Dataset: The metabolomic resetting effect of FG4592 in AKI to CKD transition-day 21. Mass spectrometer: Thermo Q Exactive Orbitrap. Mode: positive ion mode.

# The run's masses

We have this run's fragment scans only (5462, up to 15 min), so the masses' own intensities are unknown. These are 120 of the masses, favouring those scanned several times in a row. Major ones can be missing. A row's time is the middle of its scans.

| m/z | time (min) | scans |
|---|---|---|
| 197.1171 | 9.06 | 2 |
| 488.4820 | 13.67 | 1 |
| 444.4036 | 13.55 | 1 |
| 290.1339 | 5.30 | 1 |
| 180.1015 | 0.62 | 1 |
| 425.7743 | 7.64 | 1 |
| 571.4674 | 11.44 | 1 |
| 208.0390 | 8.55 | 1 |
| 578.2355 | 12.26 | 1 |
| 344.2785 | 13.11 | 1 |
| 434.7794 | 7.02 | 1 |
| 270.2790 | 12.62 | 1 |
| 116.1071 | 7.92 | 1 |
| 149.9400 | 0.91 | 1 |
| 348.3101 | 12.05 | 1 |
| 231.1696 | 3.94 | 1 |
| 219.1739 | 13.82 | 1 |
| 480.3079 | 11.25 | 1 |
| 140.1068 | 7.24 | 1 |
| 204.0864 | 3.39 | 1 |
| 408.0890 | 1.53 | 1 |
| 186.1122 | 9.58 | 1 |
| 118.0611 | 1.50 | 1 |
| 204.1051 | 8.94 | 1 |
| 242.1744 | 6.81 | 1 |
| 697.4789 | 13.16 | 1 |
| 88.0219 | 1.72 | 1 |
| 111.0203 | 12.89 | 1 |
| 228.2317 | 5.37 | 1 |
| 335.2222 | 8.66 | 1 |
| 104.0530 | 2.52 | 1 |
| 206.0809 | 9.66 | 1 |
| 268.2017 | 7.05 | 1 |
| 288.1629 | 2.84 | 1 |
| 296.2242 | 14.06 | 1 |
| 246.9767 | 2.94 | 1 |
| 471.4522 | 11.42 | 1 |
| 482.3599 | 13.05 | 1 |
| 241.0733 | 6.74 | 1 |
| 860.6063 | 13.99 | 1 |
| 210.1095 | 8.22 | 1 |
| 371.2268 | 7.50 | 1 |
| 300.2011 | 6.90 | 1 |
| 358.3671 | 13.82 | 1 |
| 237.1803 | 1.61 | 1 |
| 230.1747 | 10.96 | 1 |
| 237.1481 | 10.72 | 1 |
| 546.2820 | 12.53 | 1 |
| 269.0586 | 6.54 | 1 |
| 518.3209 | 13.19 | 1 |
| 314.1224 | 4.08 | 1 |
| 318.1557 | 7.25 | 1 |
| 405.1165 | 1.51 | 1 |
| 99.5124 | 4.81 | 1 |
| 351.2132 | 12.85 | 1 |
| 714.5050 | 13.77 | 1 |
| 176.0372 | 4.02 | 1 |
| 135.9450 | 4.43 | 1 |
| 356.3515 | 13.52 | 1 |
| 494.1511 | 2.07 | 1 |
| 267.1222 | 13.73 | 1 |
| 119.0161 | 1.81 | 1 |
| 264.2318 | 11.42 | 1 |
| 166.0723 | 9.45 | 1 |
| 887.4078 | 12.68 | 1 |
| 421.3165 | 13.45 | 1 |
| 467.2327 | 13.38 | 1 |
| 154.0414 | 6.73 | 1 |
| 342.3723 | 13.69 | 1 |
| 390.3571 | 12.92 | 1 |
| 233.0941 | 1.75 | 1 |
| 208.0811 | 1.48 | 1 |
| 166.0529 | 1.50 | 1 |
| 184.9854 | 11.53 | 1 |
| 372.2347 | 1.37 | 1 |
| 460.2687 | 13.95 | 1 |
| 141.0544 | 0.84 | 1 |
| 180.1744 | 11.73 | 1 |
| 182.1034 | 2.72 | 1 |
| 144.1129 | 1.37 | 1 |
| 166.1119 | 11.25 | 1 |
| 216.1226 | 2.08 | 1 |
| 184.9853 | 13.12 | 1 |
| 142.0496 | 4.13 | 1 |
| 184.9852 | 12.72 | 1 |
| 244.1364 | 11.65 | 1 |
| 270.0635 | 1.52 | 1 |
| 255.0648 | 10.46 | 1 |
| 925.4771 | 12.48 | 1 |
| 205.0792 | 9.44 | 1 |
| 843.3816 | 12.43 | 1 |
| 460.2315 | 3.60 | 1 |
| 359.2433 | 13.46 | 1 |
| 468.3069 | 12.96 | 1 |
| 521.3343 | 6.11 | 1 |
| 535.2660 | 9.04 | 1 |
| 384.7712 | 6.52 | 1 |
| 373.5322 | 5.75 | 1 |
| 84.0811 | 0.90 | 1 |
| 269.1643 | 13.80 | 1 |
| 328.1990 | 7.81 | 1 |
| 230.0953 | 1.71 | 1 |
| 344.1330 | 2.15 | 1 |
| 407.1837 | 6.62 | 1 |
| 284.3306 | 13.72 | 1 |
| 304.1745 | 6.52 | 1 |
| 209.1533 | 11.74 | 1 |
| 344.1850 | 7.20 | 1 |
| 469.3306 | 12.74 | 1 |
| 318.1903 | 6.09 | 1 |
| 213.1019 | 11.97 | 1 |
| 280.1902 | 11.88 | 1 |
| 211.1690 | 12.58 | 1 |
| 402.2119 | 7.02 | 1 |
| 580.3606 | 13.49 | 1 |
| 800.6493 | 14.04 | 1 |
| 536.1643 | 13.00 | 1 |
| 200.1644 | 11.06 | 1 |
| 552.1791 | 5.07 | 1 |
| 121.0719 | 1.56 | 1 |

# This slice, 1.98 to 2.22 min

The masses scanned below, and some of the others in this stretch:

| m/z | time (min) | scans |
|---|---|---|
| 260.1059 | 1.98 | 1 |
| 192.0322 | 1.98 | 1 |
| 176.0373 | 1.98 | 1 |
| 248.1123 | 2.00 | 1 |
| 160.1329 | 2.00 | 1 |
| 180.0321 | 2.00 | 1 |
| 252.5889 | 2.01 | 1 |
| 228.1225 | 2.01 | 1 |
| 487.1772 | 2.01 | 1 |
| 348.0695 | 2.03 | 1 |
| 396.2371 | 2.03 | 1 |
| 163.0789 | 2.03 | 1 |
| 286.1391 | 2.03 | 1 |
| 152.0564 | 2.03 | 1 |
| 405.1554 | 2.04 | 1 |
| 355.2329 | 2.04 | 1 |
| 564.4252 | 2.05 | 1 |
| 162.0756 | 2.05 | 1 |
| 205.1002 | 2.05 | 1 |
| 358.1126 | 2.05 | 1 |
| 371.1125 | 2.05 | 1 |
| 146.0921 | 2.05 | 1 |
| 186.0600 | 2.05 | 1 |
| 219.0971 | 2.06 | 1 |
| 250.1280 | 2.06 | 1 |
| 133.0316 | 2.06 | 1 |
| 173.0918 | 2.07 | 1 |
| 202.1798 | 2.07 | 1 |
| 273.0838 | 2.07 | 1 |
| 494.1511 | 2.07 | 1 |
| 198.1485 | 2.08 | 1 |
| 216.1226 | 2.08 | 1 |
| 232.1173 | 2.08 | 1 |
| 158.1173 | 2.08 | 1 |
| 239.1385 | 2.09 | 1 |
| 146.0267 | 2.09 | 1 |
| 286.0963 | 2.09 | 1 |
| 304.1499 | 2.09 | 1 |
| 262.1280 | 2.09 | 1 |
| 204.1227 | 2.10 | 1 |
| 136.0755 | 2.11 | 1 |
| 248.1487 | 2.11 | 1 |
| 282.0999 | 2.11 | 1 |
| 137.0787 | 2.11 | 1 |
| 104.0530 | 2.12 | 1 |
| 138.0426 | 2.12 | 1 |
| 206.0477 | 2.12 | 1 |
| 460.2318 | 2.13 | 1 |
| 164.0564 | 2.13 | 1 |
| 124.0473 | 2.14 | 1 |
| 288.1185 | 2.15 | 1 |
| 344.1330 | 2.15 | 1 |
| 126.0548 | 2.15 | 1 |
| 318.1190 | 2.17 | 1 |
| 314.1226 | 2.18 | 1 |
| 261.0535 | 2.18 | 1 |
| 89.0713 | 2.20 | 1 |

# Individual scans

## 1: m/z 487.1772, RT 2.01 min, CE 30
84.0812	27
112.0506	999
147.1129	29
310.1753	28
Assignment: Best ion formula, uncertain: C18H27N6O10+.
Ranked candidates for C18H26N6O10 [M+H]+: Nc1ccn(C2OC(Cn3cc(COC4OC(CO)C(O)C(O)C4O)nn3)C(O)C2O)c(=O)n1 (12%) | none of these (88%)
Peaks: m/z 112.0506 C4H6N3O+

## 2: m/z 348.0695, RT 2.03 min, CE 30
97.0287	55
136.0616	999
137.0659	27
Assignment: [M+H]+ of C10H14N5O7P: adenosine 5'-monophosphate, Nc1ncnc2c1ncn2C1OC(COP(=O)(O)O)C(O)C1O, or an isomer much like it. Likely class: Purine nucleotides.
Ranked candidates for C10H14N5O7P [M+H]+: adenosine 5'-monophosphate, Nc1ncnc2c1ncn2C1OC(COP(=O)(O)O)C(O)C1O (41%) | 2'-Adenylic acid, Nc1ncnc2c1ncn2C1OC(CO)C(O)C1OP(=O)(O)O (5%) | 3'-AMP, Nc1ncnc2c1ncn2C1OC(CO)C(OP(=O)(O)O)C1O (4%) | 7-(5-O-phosphono-ribofuranosyl)-7H-purin-2-amine, N=c1nc2ncn(C3OC(COP(=O)(O)O)C(O)C3O)c2c[nH]1 (3%) | none of these (47%)
Peaks: m/z 97.0287 C5H5O2+

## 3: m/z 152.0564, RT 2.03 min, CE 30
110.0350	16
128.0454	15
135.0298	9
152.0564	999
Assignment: Composition C5H6N5O+; not identified further.
Peaks: m/z 152.0564 C5H6N5O+ precursor | m/z 135.0298 C5H3N4O+ | m/z 110.0350 C4H4N3O+

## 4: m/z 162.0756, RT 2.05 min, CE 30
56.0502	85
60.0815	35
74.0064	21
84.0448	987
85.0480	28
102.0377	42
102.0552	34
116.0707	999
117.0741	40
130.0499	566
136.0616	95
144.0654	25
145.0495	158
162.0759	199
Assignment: [M+H]+, C6H11NO4, COC(=O)CCC(N)C(=O)O, Glutamic acid gamma methyl ester [level 2].
Peaks: m/z 162.0759 C6H12NO4+ precursor | m/z 145.0495 C6H9O4+ | m/z 144.0654 C6H10NO3+ | m/z 130.0499 C5H8NO3+ | m/z 116.0707 C5H10NO2+ | m/z 102.0552 C4H8NO2+ (piece *CCC(N)C(=O)O) | m/z 84.0448 C4H6NO+ | m/z 56.0502 C3H6N+

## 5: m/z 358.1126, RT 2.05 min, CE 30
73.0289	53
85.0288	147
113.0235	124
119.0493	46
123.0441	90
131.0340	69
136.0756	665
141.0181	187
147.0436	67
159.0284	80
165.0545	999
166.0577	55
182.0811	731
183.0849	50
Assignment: Composition C15H20NO9+; not identified further. Likely class: Carboxylic acids and derivatives.
Peaks: m/z 182.0811 C9H12NO3+ | m/z 165.0545 C9H9O3+ | m/z 159.0284 C6H7O5+ | m/z 147.0436 C9H7O2+ | m/z 141.0181 C6H5O4+ | m/z 136.0756 C8H10NO+ | m/z 131.0340 C5H7O4+ | m/z 123.0441 C7H7O2+ | m/z 119.0493 C8H7O+ | m/z 113.0235 C5H5O3+ | m/z 85.0288 C4H5O2+ | m/z 73.0289 C3H5O2+

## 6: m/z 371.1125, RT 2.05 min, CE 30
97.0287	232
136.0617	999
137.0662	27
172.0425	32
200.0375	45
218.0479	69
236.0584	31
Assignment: Likely s-adenosyl-l-cysteine, Nc1ncnc2c1ncn2C1OC(CSCC(N)C(=O)O)C(O)C1O (C13H18N6O5S, [M+H]+). Likely class: 5'-deoxyribonucleosides.
Ranked candidates for C13H18N6O5S [M+H]+: s-adenosyl-l-cysteine, Nc1ncnc2c1ncn2C1OC(CSCC(N)C(=O)O)C(O)C1O (72%) | none of these (28%)
Peaks: m/z 218.0479 C8H12NO4S+ | m/z 200.0375 C8H10NO3S+ | m/z 136.0617 C5H6N5+ protonated adenine | m/z 97.0287 C5H5O2+

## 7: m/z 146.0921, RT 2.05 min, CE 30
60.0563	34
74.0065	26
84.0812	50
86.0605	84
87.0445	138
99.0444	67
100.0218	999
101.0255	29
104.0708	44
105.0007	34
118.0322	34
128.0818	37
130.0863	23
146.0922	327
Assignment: Composition C5H12N3O2+; not identified further. This scan alone may not settle the call. Some main peaks are unassigned, so the spectrum may be mixed. The spectrum may be mixed.

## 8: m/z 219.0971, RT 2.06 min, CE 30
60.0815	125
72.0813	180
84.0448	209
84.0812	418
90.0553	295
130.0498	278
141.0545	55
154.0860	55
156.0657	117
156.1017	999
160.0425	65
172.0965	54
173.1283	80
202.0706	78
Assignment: Ion C8H15N2O5+, likely [M+H]+ of C8H14N2O5; structure open.
Peaks: m/z 202.0706 C8H12NO5+ | m/z 156.0657 C7H10NO3+ | m/z 141.0545 C7H9O3+ | m/z 130.0498 C5H8NO3+ | m/z 90.0553 C3H8NO2+ | m/z 84.0812 C5H10N+ | m/z 84.0448 C4H6NO+ | m/z 72.0813 C4H10N+ | m/z 60.0815 C3H10N+

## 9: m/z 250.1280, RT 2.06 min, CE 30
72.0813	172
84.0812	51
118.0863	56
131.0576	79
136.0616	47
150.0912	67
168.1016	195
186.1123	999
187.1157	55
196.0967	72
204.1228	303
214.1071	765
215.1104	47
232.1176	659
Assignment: Ion C10H20NO6+, likely [M+H]+ of C10H19NO6; structure open.
Ranked candidates for C10H19NO6 [M+H]+: CC(C)C(NCC1(O)OCC(O)C1O)C(=O)O (in silico) (14%) | CC(C)C(NCC(=O)C(O)C(O)CO)C(=O)O (13%) | O=C(O)CCCCNCC1(O)OCC(O)C1O (4%) | none of these (69%)
Peaks: m/z 232.1176 C10H18NO5+ | m/z 214.1071 C10H16NO4+ | m/z 204.1228 C9H18NO4+ | m/z 196.0967 C10H14NO3+ | m/z 186.1123 C9H16NO3+ | m/z 168.1016 C9H14NO2+ | m/z 150.0912 C9H12NO+ | m/z 136.0616 C4H10NO4+ | m/z 118.0863 C5H12NO2+ | m/z 84.0812 C5H10N+ | m/z 72.0813 C4H10N+

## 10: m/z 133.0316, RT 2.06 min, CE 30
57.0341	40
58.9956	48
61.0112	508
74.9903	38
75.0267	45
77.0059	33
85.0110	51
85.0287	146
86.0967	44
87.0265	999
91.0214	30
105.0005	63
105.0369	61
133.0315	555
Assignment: Composition C5H9O2S+; not identified further. Likely class: Lactones.
Peaks: m/z 133.0315 C5H9O2S+ precursor | m/z 105.0369 C4H9OS+ | m/z 105.0005 C3H5O2S+ | m/z 87.0265 C4H7S+ | m/z 85.0287 C4H5O2+ | m/z 85.0110 C4H5S+ | m/z 75.0267 C3H7S+ | m/z 61.0112 C2H5S+ | m/z 58.9956 C2H3S+

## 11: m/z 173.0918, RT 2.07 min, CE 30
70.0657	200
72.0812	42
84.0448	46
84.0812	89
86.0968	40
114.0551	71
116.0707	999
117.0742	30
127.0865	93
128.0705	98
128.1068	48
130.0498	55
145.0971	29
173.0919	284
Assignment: [M+H]+ of C7H12N2O3; probably Glycyl-L-proline, NCC(=O)N1CCCC1C(=O)O or a near isomer. Likely class: Carboxylic acids and derivatives.
Peaks: m/z 173.0919 C7H13N2O3+ precursor | m/z 130.0498 C5H8NO3+ | m/z 128.0705 C6H10NO2+ | m/z 127.0865 C6H11N2O+ | m/z 116.0707 C5H10NO2+ | m/z 114.0551 C5H8NO2+ | m/z 84.0812 C5H10N+ | m/z 84.0448 C4H6NO+ | m/z 72.0812 C4H10N+ | m/z 70.0657 C4H8N+

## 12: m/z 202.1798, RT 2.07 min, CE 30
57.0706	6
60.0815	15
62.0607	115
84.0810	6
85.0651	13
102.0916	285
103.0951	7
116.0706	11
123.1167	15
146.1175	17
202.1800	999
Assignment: Likely 4-Hydroxy-1-(2-hydroxyethyl)-2,2,6,6-tetramethylpiperidine, CC1(C)CC(O)CC(C)(C)N1CCO (C11H23NO2, [M+H]+). Likely class: Piperidines.
Ranked candidates for C11H23NO2 [M+H]+: 4-Hydroxy-1-(2-hydroxyethyl)-2,2,6,6-tetramethylpiperidine, CC1(C)CC(O)CC(C)(C)N1CCO (78%) | 1-(2-hydroxyethyl)-2,2,5,6-tetramethylpiperidin-4-ol, CC1C(O)CC(C)(C)N(CCO)C1C (4%) | 1-(2-hydroxyethyl)-2,2,5,5-tetramethylpiperidin-4-ol, CC1(C)CN(CCO)C(C)(C)CC1O (4%) | none of these (14%)
Peaks: m/z 202.1800 C11H24NO2+ precursor | m/z 146.1175 C7H16NO2+ | m/z 123.1167 C9H15+ | m/z 102.0916 C5H12NO+ | m/z 85.0651 C5H9O+ | m/z 62.0607 C2H8NO+ | m/z 60.0815 C3H10N+

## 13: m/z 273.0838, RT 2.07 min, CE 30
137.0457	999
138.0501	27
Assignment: Best ion formula, uncertain: C10H9N8O2+.
Peaks: m/z 137.0457 C5H5N4O+

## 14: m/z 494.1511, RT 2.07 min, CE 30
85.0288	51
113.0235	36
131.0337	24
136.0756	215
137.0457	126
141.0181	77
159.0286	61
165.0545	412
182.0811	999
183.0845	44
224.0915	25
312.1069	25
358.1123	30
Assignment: Ranked ion formulas (unconfirmed): C20H24N5O10+ 0.39. Fragments with one fitting formula: 137.0457 C5H5N4O+, 136.0756 C8H10NO+, 85.0288 C4H5O2+. Often a marker: 136.0756 (tyrosine immonium); isomers are possible.

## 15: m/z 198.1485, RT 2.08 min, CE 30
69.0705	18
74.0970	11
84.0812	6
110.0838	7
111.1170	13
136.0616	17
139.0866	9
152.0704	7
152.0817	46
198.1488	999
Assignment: Best ion formula, uncertain: C11H20NO2+. This scan alone may not settle the call.

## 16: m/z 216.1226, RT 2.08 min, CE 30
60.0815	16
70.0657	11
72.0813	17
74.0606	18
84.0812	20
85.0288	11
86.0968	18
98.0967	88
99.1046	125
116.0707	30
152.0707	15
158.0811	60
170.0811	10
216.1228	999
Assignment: Composition C10H18NO4+; not identified further.
Peaks: m/z 216.1228 C10H18NO4+ precursor | m/z 170.0811 C8H12NO3+ | m/z 158.0811 C7H12NO3+ | m/z 152.0707 C8H10NO2+ | m/z 116.0707 C5H10NO2+ | m/z 98.0967 C6H12N+ | m/z 86.0968 C5H12N+ | m/z 85.0288 C4H5O2+ | m/z 84.0812 C5H10N+ | m/z 74.0606 C3H8NO+ | m/z 72.0813 C4H10N+ | m/z 70.0657 C4H8N+ | m/z 60.0815 C3H10N+

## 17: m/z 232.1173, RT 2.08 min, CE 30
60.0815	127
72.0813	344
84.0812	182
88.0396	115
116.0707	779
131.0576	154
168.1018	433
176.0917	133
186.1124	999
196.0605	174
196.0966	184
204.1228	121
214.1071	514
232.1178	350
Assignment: Appears at about the same time as scan 9, and the two masses fit one molecule, C10H19NO6, as [M+H]+ there and [M+H-H2O]+ here. The ion is then C10H18NO5+.
Peaks: m/z 232.1178 C10H18NO5+ precursor | m/z 214.1071 C10H16NO4+ | m/z 204.1228 C9H18NO4+ | m/z 196.0966 C10H14NO3+ | m/z 186.1124 C9H16NO3+ | m/z 176.0917 C7H14NO4+ | m/z 168.1018 C9H14NO2+ | m/z 116.0707 C5H10NO2+ | m/z 88.0396 C3H6NO2+ | m/z 84.0812 C5H10N+ | m/z 72.0813 C4H10N+ | m/z 60.0815 C3H10N+

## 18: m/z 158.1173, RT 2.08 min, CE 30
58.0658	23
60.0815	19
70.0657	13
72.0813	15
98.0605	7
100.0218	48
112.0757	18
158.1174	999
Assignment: Ion C8H16NO2+, likely [M+H]+ of C8H15NO2; structure open.
Peaks: m/z 158.1174 C8H16NO2+ precursor | m/z 112.0757 C6H10NO+ | m/z 98.0605 C5H8NO+ | m/z 72.0813 C4H10N+ | m/z 70.0657 C4H8N+ | m/z 60.0815 C3H10N+ | m/z 58.0658 C3H8N+

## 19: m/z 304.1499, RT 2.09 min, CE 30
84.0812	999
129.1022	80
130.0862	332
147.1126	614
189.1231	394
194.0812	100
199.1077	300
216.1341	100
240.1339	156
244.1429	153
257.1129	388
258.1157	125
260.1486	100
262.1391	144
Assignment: Ion C12H22N3O6+, likely [M+H]+ of C12H21N3O6; structure open. Likely class: Carboxylic acids and derivatives.
Peaks: m/z 257.1129 C11H17N2O5+ | m/z 240.1339 C11H18N3O3+ | m/z 216.1341 C9H18N3O3+ | m/z 199.1077 C9H15N2O3+ | m/z 194.0812 C10H12NO3+ | m/z 189.1231 C8H17N2O3+ | m/z 147.1126 C6H15N2O2+ | m/z 130.0862 C6H12NO2+ | m/z 129.1022 C6H13N2O+ | m/z 84.0812 C5H10N+

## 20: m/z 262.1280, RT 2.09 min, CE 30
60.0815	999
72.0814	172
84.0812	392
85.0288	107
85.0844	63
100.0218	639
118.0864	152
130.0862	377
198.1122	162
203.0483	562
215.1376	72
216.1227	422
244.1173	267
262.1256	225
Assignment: Best ion formula, uncertain: C11H20NO6+. Likely class: Carboxylic acids and derivatives.
Peaks: m/z 216.1227 C10H18NO4+ | m/z 198.1122 C10H16NO3+ | m/z 130.0862 C6H12NO2+ | m/z 118.0864 C5H12NO2+ | m/z 85.0288 C4H5O2+ | m/z 84.0812 C5H10N+ | m/z 72.0814 C4H10N+ | m/z 60.0815 C3H10N+

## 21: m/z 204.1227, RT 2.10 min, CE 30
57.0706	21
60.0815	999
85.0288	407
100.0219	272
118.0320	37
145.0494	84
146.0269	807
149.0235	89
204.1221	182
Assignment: Composition C9H18NO4+; not identified further.
Peaks: m/z 204.1221 C9H18NO4+ precursor | m/z 145.0494 C6H9O4+ | m/z 85.0288 C4H5O2+ | m/z 60.0815 C3H10N+

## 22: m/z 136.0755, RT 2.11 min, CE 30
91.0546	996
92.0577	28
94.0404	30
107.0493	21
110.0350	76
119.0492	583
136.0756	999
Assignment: Composition C8H10NO+; not identified further.
Peaks: m/z 136.0756 C8H10NO+ precursor | m/z 119.0492 C8H7O+ | m/z 91.0546 C7H7+

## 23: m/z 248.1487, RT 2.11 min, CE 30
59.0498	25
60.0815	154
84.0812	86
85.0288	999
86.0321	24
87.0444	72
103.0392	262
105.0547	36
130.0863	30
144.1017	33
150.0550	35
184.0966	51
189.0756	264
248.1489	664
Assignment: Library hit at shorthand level: CAR 4:0;O | C11H21NO5 | [M+H]+. Compound class: acylcarnitine.
Peaks: m/z 248.1489 C11H22NO5+ precursor | m/z 189.0756 C8H13O5+ | m/z 144.1017 C7H14NO2+ | m/z 103.0392 C4H7O3+ | m/z 85.0288 C4H5O2+ | m/z 60.0815 C3H10N+

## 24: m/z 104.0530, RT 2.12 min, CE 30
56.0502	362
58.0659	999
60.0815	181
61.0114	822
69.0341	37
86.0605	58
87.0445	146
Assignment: Composition C4H10NS+; not identified further. Possibly formed in the source.
Peaks: m/z 61.0114 C2H5S+ | m/z 60.0815 C3H10N+ | m/z 58.0659 C3H8N+ | m/z 56.0502 C3H6N+

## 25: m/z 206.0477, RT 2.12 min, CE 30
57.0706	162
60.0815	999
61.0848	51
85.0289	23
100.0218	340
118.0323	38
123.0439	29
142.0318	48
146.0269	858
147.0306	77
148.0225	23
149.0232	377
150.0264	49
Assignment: Best ion formula, uncertain: C7H12NO4S+. Likely class: Carboxylic acids and derivatives. The spectrum may be mixed.
Ranked candidates for C7H11NO4S [M+H]+: Dacisteine, CC(=O)NC(CSC(C)=O)C(=O)O (29%) | none of these (71%)
Peaks: m/z 146.0269 C5H8NO2S+ | m/z 142.0318 C6H8NOS+ | m/z 100.0218 C4H6NS+ | m/z 60.0815 C3H10N+ | m/z 57.0706 C4H9+

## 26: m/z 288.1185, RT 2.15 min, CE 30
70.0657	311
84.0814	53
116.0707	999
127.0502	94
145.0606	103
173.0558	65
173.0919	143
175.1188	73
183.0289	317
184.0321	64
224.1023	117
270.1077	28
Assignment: Ion C11H18N3O6+, likely [M+H]+ of C11H17N3O6; structure open.
Ranked candidates for C11H17N3O6 [M+H]+: Asp-Gly-Pro, NC(CC(=O)O)C(=O)NCC(=O)N1CCCC1C(=O)O (27%) | NC(CC(=O)NCC(=O)N1CCCC1C(=O)O)C(=O)O (in silico) (9%) | none of these (64%)
Peaks: m/z 183.0289 C8H7O5+ | m/z 173.0919 C7H13N2O3+ | m/z 173.0558 C6H9N2O4+ | m/z 145.0606 C5H9N2O3+ | m/z 127.0502 C5H7N2O2+ | m/z 116.0707 C5H10NO2+ | m/z 84.0814 C5H10N+ | m/z 70.0657 C4H8N+

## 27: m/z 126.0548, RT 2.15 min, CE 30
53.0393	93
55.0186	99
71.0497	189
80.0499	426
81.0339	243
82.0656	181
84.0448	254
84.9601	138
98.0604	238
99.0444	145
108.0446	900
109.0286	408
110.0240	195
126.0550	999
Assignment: Composition C6H8NO2+; not identified further.
Peaks: m/z 126.0550 C6H8NO2+ precursor | m/z 110.0240 C5H4NO2+ | m/z 109.0286 C6H5O2+ | m/z 108.0446 C6H6NO+ | m/z 99.0444 C5H7O2+ | m/z 98.0604 C5H8NO+ | m/z 84.0448 C4H6NO+ | m/z 82.0656 C5H8N+ | m/z 81.0339 C5H5O+ | m/z 80.0499 C5H6N+ | m/z 71.0497 C4H7O+ | m/z 55.0186 C3H3O+ | m/z 53.0393 C4H5+

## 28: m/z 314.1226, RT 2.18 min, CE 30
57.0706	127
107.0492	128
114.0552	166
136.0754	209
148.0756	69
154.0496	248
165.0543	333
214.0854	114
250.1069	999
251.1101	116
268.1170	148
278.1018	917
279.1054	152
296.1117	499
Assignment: Ion C14H20NO7+, likely [M+H]+ of C14H19NO7; structure open.
Ranked candidates for C14H19NO7 [M+H]+: O=C(O)C(Cc1ccc(O)cc1)NCC1(O)OCC(O)C1O (in silico) (8%) | O=C(O)C(Cc1ccc(O)cc1)NCC(=O)C(O)C(O)CO (in silico) (4%) | none of these (88%)
Peaks: m/z 278.1018 C14H16NO5+ | m/z 250.1069 C13H16NO4+ | m/z 165.0543 C9H9O3+ | m/z 154.0496 C7H8NO3+ | m/z 148.0756 C9H10NO+ | m/z 136.0754 C8H10NO+ | m/z 114.0552 C5H8NO2+ | m/z 107.0492 C7H7O+ | m/z 57.0706 C4H9+

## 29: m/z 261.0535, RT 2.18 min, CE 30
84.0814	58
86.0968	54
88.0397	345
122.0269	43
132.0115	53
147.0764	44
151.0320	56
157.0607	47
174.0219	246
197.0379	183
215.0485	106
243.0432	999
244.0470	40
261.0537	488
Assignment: Composition C9H13N2O5S+; not identified further.
Peaks: m/z 261.0537 C9H13N2O5S+ precursor | m/z 243.0432 C9H11N2O4S+ | m/z 215.0485 C8H11N2O3S+ | m/z 197.0379 C8H9N2O2S+ | m/z 174.0219 C6H8NO3S+ | m/z 157.0607 C6H9N2O3+ | m/z 151.0320 C7H7N2S+ | m/z 147.0764 C5H11N2O3+ | m/z 132.0115 C4H6NO2S+ | m/z 122.0269 C3H8NO2S+ | m/z 88.0397 C3H6NO2+ | m/z 84.0814 C5H10N+

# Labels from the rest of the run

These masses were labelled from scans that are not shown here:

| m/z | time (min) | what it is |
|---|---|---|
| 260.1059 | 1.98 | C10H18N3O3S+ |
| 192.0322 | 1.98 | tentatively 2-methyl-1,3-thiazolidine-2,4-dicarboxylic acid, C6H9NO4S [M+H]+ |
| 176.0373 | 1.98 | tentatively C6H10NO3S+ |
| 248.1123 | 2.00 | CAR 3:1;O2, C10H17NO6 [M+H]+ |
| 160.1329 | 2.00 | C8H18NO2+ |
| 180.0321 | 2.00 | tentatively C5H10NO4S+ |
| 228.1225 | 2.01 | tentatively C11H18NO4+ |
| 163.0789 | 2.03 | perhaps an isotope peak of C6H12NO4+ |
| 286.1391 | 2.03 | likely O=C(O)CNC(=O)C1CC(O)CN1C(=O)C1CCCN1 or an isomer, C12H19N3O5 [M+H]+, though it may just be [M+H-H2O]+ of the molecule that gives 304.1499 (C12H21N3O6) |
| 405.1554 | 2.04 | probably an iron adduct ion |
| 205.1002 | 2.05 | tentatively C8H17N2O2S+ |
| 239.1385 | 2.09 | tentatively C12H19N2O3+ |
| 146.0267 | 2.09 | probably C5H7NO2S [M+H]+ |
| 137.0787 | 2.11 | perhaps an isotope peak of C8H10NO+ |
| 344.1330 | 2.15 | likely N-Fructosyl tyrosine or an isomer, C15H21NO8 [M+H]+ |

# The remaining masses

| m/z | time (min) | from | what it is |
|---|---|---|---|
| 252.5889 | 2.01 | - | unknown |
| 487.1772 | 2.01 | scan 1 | tentatively C18H27N6O10+ |
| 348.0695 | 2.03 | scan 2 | adenosine 5'-monophosphate or an isomer, C10H14N5O7P [M+H]+ |
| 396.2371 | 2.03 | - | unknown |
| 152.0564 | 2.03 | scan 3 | C5H6N5O+ |
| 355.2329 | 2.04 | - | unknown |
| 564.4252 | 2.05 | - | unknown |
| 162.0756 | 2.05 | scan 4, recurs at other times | putatively Glutamic acid gamma methyl ester, C6H11NO4 [M+H]+ (perhaps background, or a peak's tail) |
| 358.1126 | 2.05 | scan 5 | C15H20NO9+ |
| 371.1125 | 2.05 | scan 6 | likely s-adenosyl-l-cysteine, C13H18N6O5S [M+H]+ |
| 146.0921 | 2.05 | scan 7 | probably C5H12N3O2+ (the spectrum may be mixed) |
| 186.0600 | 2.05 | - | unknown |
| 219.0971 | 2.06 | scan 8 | probably C8H14N2O5 [M+H]+ |
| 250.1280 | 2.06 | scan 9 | probably C10H19NO6 [M+H]+ |
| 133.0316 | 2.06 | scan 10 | C5H9O2S+ |
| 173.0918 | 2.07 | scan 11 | likely Glycyl-L-proline or an isomer, C7H12N2O3 [M+H]+ |
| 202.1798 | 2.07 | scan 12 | likely 4-Hydroxy-1-(2-hydroxyethyl)-2,2,6,6-tetramethylpiperidine, C11H23NO2 [M+H]+, usually a lab contaminant |
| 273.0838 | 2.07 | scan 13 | tentatively C10H9N8O2+ |
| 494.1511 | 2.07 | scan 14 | unknown |
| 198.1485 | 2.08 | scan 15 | tentatively C11H20NO2+ |
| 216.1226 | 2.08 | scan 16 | C10H18NO4+ |
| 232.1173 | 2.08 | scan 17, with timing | probably [M+H-H2O]+ of the molecule that gives 250.1280 (C10H19NO6) |
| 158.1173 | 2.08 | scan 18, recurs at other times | probably C8H15NO2 [M+H]+ (perhaps background, or a peak's tail) |
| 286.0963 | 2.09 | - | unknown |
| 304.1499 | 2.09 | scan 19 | probably C12H21N3O6 [M+H]+ |
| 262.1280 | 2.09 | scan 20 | tentatively C11H20NO6+ |
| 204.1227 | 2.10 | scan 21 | C9H18NO4+ |
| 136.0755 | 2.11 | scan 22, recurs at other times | C8H10NO+ (perhaps background, or a peak's tail) |
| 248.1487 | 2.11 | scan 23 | putatively CAR 4:0;O, C11H21NO5 [M+H]+ |
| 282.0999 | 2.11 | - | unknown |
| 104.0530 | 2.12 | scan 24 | C4H10NS+ |
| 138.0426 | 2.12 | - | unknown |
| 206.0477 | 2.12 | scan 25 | tentatively C7H12NO4S+ (the spectrum may be mixed) |
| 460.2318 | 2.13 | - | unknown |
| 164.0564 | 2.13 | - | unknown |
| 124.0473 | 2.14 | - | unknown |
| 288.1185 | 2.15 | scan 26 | probably C11H17N3O6 [M+H]+ |
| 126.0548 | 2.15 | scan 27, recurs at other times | C6H8NO2+ (perhaps background, or a peak's tail) |
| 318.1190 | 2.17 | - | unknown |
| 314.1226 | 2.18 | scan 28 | probably C14H19NO7 [M+H]+ |
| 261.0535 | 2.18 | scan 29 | C9H13N2O5S+ |
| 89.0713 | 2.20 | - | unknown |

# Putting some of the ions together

- At 2.06 min, 2 masses probably come from one molecule, C10H19NO6: 250.1280 [M+H]+ and 232.1173 [M+H-H2O]+.